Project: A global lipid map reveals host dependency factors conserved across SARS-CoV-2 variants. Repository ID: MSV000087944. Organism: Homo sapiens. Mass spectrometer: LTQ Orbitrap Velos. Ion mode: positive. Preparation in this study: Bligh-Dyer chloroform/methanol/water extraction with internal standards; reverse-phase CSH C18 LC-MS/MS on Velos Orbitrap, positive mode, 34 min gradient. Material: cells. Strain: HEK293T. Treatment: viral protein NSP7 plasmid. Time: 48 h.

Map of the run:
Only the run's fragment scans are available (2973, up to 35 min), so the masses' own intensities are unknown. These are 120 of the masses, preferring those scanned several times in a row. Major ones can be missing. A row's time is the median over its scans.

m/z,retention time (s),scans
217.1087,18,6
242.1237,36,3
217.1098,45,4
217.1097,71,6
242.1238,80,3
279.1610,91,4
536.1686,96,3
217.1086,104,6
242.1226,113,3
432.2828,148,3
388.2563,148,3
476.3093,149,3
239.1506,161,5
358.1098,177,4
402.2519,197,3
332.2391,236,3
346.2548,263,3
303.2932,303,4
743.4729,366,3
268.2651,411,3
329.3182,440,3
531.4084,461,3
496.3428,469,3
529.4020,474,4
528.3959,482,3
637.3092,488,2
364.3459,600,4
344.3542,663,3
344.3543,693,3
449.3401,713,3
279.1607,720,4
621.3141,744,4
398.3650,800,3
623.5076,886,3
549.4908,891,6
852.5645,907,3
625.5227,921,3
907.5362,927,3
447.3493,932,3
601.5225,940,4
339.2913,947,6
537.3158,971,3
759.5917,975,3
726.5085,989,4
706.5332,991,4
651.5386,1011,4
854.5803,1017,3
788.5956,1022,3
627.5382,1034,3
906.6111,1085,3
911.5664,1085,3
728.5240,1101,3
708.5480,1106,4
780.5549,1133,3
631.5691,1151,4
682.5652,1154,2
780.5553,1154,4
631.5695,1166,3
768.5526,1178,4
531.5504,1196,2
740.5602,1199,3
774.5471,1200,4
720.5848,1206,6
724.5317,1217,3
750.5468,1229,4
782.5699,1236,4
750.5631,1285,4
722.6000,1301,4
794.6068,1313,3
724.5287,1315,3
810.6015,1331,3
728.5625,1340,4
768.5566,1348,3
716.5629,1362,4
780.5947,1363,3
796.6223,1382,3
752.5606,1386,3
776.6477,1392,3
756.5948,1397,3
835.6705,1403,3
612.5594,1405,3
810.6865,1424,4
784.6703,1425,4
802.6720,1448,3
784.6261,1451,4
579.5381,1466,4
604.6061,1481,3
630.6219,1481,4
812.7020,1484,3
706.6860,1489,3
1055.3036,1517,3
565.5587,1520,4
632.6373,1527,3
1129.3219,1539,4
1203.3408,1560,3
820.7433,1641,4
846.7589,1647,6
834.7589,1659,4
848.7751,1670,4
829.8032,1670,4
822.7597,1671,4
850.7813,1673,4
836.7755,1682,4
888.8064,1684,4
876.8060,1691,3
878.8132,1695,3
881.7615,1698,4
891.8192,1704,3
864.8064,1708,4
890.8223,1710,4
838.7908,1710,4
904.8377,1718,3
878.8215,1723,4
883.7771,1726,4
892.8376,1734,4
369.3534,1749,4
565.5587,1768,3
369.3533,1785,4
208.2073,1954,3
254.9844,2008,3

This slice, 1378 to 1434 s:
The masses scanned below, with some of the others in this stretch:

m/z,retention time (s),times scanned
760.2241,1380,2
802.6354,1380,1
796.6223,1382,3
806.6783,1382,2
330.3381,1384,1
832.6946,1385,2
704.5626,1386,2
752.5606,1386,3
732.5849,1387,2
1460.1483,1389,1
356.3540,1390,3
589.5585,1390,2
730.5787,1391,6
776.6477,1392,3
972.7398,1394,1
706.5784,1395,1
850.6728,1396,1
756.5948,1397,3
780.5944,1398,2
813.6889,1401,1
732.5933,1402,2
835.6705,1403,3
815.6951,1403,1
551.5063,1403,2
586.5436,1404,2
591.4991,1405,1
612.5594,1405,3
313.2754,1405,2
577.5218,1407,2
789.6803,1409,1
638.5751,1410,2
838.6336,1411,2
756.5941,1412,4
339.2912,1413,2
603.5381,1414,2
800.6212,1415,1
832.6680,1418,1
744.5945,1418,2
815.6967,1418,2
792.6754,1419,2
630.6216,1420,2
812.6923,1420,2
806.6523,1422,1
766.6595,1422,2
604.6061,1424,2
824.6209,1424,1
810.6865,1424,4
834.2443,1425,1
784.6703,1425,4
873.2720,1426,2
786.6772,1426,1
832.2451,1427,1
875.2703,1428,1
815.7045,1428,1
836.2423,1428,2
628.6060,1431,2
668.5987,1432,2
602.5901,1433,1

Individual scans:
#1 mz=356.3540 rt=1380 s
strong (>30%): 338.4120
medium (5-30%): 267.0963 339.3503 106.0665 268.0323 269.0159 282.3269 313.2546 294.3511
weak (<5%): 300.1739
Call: Tentative composition C22H46NO2+. Some main peaks are unassigned, so the spectrum may be mixed.

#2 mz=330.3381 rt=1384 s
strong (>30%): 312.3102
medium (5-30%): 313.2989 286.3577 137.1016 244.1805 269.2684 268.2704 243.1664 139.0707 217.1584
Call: Tentative composition C20H44NO2+. Some main peaks are unassigned, so the spectrum may be mixed.

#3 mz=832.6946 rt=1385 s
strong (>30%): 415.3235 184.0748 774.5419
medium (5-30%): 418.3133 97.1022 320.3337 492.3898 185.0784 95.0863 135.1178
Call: Small ions: 135.1178 C10H15+, 97.1022 C7H13+, 95.0863 C7H11+. No formula scored well. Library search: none.

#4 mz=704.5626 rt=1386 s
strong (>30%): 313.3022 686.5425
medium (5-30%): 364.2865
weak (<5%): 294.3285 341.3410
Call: Tentative composition C39H79NO7P+.

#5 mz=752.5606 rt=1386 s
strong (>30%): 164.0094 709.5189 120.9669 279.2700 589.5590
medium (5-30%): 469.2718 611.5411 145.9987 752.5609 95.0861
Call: Tentative composition C41H80NNaO7P+. (p = 0.90). Likely class: Glycerophospholipids. A better scan would help confirm this.
Assigned peaks:
  m/z 752.5609 precursor
  m/z 709.5189 C39H75NaO7P+ (loss of C2H5N)
  m/z 611.5411 C39H72NaO3+ (loss of C2H8NO4P)
  m/z 589.5590 C39H73O3+ (loss of C2H7NNaO4P)
  m/z 469.2718 C23H43NaO6P+
  m/z 279.2700 C19H35O+
  m/z 164.0094 C2H8NNaO4P+
  m/z 145.9987 C2H6NNaO3P+
  m/z 95.0861 C7H11+

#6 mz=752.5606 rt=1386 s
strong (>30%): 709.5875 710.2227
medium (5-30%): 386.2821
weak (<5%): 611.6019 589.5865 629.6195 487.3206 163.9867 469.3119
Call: Tentative composition C41H80NNaO7P+. A better scan would help confirm this.

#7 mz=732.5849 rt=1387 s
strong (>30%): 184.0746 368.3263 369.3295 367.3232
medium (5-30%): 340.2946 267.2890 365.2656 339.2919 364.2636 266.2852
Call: Tentative composition C41H81NO7P+. (p = 0.85) Likely class: Glycerophospholipids. What was isolated is the M+2 isotope of that ion.

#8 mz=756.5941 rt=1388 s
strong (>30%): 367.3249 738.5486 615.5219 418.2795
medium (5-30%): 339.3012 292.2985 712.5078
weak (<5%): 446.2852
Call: Likely the lipid PE O-38:3 (C43H82NO7P, [M+H]+).

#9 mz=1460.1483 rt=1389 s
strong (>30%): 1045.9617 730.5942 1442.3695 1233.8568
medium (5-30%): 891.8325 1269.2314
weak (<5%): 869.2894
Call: The ion is C82H161N2O14P2+. This ion alone may not settle the call. Some main peaks are unassigned, so the spectrum may be mixed.

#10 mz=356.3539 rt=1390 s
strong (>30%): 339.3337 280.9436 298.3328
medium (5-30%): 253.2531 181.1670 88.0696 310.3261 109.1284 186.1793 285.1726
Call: The ion is C22H46NO2+. Some main peaks are unassigned, so the spectrum may be mixed.

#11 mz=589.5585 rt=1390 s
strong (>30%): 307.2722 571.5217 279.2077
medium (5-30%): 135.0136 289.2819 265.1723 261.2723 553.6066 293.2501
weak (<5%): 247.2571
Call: The ion is C39H73O3+. A better scan would help confirm this. Some main peaks are unassigned, so the spectrum may be mixed.

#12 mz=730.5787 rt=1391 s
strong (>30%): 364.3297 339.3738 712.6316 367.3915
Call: The ion is C41H81NO7P+. A better scan would help confirm this. Some main peaks are unassigned, so the spectrum may be mixed.

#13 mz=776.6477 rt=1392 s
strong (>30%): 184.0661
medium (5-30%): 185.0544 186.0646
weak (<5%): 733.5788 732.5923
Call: Tentative composition C44H89NO7P+. What was isolated is the M+2 isotope of that ion. (p = 0.63)

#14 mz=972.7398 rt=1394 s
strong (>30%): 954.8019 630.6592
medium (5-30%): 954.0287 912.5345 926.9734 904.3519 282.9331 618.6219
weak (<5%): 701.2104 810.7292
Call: Tentative composition C54H102NO13+. A better scan would help confirm this.

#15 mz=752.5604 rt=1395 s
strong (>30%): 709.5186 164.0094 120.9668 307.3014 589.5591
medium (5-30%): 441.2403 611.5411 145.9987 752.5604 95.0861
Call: Likely formula C41H80NO7P ([M+Na]+, ion C41H80NNaO7P+). (p = 0.82). Likely class: Glycerophospholipids. A better scan would help confirm this.
Assigned peaks:
  m/z 752.5604 precursor
  m/z 709.5186 C39H75NaO7P+ (loss of C2H5N)
  m/z 611.5411 C39H72NaO3+ (loss of C2H8NO4P)
  m/z 589.5591 C39H73O3+ (loss of C2H7NNaO4P)
  m/z 441.2403 C21H39NaO6P+
  m/z 307.3014 C21H39O+
  m/z 164.0094 C2H8NNaO4P+
  m/z 145.9987 C2H6NNaO3P+
  m/z 95.0861 C7H11+

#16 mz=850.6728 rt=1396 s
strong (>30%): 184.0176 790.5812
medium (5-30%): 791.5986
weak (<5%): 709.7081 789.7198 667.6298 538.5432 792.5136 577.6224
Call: Tentatively the lipid PC 42:3 (C50H94NO8P, [M+H-H2O]+). A better scan would help confirm this. (p = 0.69).
Assigned peaks:
  m/z 791.5986 C47H84O7P+ (loss of C3H9N)
  m/z 184.0176 C7H7NO3P+

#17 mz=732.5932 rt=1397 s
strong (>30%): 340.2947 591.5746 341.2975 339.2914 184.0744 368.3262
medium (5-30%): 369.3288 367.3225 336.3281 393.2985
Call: Tentative composition C41H83NO7P+. (p = 0.81). Likely class: Glycerophospholipids.
Assigned peaks:
  m/z 591.5746 C39H75O3+ (loss of C2H8NO4P)
  m/z 367.3225 C23H43O3+
  m/z 339.2914 C21H39O3+
  m/z 336.3281 C22H42NO+
  m/z 184.0744 C5H15NO4P+

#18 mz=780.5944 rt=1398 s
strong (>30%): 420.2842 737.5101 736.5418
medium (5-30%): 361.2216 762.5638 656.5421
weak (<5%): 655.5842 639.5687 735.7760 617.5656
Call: Likely the lipid PE 40:3 (C45H84NO8P, [M+H-H2O]+).

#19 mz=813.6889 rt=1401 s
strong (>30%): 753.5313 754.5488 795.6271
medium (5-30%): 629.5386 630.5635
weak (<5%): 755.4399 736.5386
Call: The ion is C47H94N2O6P+. A better scan would help confirm this. Some main peaks are unassigned, so the spectrum may be mixed.

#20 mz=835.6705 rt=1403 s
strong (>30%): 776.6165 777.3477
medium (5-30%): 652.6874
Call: The ion is C47H93N2NaO6P+. A better scan would help confirm this.

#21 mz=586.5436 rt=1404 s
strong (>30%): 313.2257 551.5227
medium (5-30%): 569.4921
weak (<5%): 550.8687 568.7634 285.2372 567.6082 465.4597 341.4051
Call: Tentative composition C35H72NO5+. A better scan would help confirm this.

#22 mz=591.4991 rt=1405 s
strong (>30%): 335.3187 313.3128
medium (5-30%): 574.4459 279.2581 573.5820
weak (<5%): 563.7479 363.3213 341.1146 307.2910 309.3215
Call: Tentative composition C35H68NaO5+. This ion alone may not settle the call.

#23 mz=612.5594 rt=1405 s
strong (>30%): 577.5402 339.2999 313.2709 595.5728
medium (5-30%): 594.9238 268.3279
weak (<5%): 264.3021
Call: Tentative composition C37H74NO5+.

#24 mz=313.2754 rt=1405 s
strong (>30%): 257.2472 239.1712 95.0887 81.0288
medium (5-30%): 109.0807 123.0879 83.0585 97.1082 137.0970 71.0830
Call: Tentative composition C19H37O3+. Some main peaks are unassigned, so the spectrum may be mixed.

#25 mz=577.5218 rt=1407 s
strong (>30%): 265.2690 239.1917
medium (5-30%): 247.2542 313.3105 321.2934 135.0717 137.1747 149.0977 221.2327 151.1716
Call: Tentative composition C37H69O4+. Some main peaks are unassigned, so the spectrum may be mixed.

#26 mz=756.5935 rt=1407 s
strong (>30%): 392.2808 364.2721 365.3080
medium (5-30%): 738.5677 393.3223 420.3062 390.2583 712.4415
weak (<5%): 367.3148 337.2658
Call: Tentative composition C43H83NO7P+. (p = 0.81). Likely class: Glycerophospholipids.
Assigned peaks:
  m/z 392.2808 C23H38NO4+
  m/z 365.3080 C23H41O3+

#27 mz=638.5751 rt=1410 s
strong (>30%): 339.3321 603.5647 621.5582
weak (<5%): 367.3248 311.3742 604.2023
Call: Tentative composition C39H76NO5+. A better scan would help confirm this. Some main peaks are unassigned, so the spectrum may be mixed.

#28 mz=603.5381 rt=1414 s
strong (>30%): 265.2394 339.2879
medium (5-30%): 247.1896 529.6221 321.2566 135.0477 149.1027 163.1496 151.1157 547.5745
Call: Tentative composition C39H71O4+. Some main peaks are unassigned, so the spectrum may be mixed.

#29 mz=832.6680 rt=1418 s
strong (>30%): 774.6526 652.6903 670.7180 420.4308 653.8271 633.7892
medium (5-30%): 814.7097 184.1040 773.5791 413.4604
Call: Tentative composition C48H91NNaO8+. This ion alone may not settle the call.

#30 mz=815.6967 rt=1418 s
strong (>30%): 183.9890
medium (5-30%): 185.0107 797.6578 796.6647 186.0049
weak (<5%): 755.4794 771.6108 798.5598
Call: Tentative composition C47H94N2O6P+. What was isolated is the M+2 isotope of that ion.

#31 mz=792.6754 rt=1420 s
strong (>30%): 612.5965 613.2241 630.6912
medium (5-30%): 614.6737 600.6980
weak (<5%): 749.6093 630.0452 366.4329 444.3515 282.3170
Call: The ion is C48H90NO7+. A better scan would help confirm this.

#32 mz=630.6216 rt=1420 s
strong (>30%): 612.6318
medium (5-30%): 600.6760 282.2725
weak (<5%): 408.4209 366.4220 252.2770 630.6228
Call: The ion is C42H80NO2+. A better scan would help confirm this. Some main peaks are unassigned, so the spectrum may be mixed.

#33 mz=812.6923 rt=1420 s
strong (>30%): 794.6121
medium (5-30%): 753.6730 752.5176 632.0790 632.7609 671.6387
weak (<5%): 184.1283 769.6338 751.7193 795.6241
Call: Tentative composition C48H92NO8+. What was isolated is the M+2 isotope of that ion.

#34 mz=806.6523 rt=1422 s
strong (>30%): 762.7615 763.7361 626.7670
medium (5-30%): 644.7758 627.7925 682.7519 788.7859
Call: Tentative composition C46H89NNaO8+. This ion alone may not settle the call.

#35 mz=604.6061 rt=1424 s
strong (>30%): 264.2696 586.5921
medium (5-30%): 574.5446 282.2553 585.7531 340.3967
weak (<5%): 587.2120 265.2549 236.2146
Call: Tentative composition C40H78NO2+. A better scan would help confirm this.

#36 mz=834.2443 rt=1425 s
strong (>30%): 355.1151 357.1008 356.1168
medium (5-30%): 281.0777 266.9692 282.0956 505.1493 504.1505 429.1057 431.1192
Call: Likely siloxane background ion. A better scan would help confirm this. (p = 0.93)

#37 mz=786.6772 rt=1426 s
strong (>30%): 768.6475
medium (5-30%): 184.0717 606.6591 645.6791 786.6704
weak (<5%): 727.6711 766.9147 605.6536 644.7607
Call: Tentative composition C46H90NO8+. What was isolated is the M+2 isotope of that ion.

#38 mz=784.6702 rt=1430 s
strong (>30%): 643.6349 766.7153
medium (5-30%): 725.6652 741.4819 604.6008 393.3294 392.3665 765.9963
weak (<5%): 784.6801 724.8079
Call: Tentative composition C46H90NO8+.

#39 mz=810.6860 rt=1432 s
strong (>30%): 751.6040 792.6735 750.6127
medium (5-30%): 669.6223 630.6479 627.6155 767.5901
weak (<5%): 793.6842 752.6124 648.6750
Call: Tentative composition C48H92NO8+. A better scan would help confirm this.

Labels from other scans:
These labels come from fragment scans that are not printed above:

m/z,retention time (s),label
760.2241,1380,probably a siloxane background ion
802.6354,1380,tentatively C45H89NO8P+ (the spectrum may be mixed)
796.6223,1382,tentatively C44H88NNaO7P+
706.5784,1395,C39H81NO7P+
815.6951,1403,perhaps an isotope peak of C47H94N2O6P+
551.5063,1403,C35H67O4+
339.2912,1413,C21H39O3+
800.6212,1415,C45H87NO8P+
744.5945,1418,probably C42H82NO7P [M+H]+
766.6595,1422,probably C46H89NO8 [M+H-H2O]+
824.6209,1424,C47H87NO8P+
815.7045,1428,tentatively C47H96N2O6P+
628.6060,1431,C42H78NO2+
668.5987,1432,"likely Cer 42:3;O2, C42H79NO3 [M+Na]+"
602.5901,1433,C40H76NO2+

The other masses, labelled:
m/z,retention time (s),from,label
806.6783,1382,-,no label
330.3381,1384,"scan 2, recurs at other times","tentatively C20H44NO2+ (the spectrum may be mixed) (perhaps background, or a peak's tail)"
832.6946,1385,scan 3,no label
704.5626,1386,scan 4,tentatively C39H79NO7P+
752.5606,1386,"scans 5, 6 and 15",probably C41H80NO7P [M+Na]+
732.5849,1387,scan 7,perhaps an isotope peak of C41H81NO7P+
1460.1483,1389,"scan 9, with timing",probably [2M+H]+ of the molecule that gives 752.5606 (C41H80NO7P)
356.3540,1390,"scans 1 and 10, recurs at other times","tentatively C22H46NO2+ (the spectrum may be mixed) (perhaps background, or a peak's tail)"
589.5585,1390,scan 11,probably C39H73O3+ (the spectrum may be mixed)
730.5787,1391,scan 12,probably C41H81NO7P+ (the spectrum may be mixed)
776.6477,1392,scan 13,perhaps an isotope peak of C44H89NO7P+
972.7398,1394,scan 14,tentatively C54H102NO13+
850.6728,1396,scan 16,"tentatively PC 42:3, C50H94NO8P [M+H-H2O]+"
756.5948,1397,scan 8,"likely PE O-38:3, C43H82NO7P [M+H]+"
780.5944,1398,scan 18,"likely PE 40:3, C45H84NO8P [M+H-H2O]+"
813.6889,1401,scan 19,probably C47H94N2O6P+ (the spectrum may be mixed)
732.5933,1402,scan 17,tentatively C41H83NO7P+
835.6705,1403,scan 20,probably C47H93N2NaO6P+
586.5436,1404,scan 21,tentatively C35H72NO5+
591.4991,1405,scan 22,tentatively C35H68NaO5+
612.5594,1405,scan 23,tentatively C37H74NO5+
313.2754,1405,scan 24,tentatively C19H37O3+ (the spectrum may be mixed)
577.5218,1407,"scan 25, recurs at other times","tentatively C37H69O4+ (the spectrum may be mixed) (perhaps background, or a peak's tail)"
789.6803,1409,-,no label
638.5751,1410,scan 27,tentatively C39H76NO5+ (the spectrum may be mixed)
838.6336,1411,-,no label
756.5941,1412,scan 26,tentatively C43H83NO7P+
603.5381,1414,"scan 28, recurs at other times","tentatively C39H71O4+ (the spectrum may be mixed) (perhaps background, or a peak's tail)"
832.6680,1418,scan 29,tentatively C48H91NNaO8+
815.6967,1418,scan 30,perhaps an isotope peak of C47H94N2O6P+
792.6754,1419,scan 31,probably C48H90NO7+
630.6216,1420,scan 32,probably C42H80NO2+ (the spectrum may be mixed)
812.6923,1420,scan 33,perhaps an isotope peak of C48H92NO8+
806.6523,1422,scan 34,tentatively C46H89NNaO8+
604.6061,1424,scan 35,tentatively C40H78NO2+
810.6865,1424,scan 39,tentatively C48H92NO8+
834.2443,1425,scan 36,probably a siloxane background ion
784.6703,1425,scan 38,tentatively C46H90NO8+
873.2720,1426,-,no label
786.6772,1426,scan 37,perhaps an isotope peak of C46H90NO8+
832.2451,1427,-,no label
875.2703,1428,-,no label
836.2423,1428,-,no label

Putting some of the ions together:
- At 1386 s, 2 masses probably come from one molecule, C41H80NO7P: 752.5606 [M+Na]+ and 1460.1483 [2M+H]+.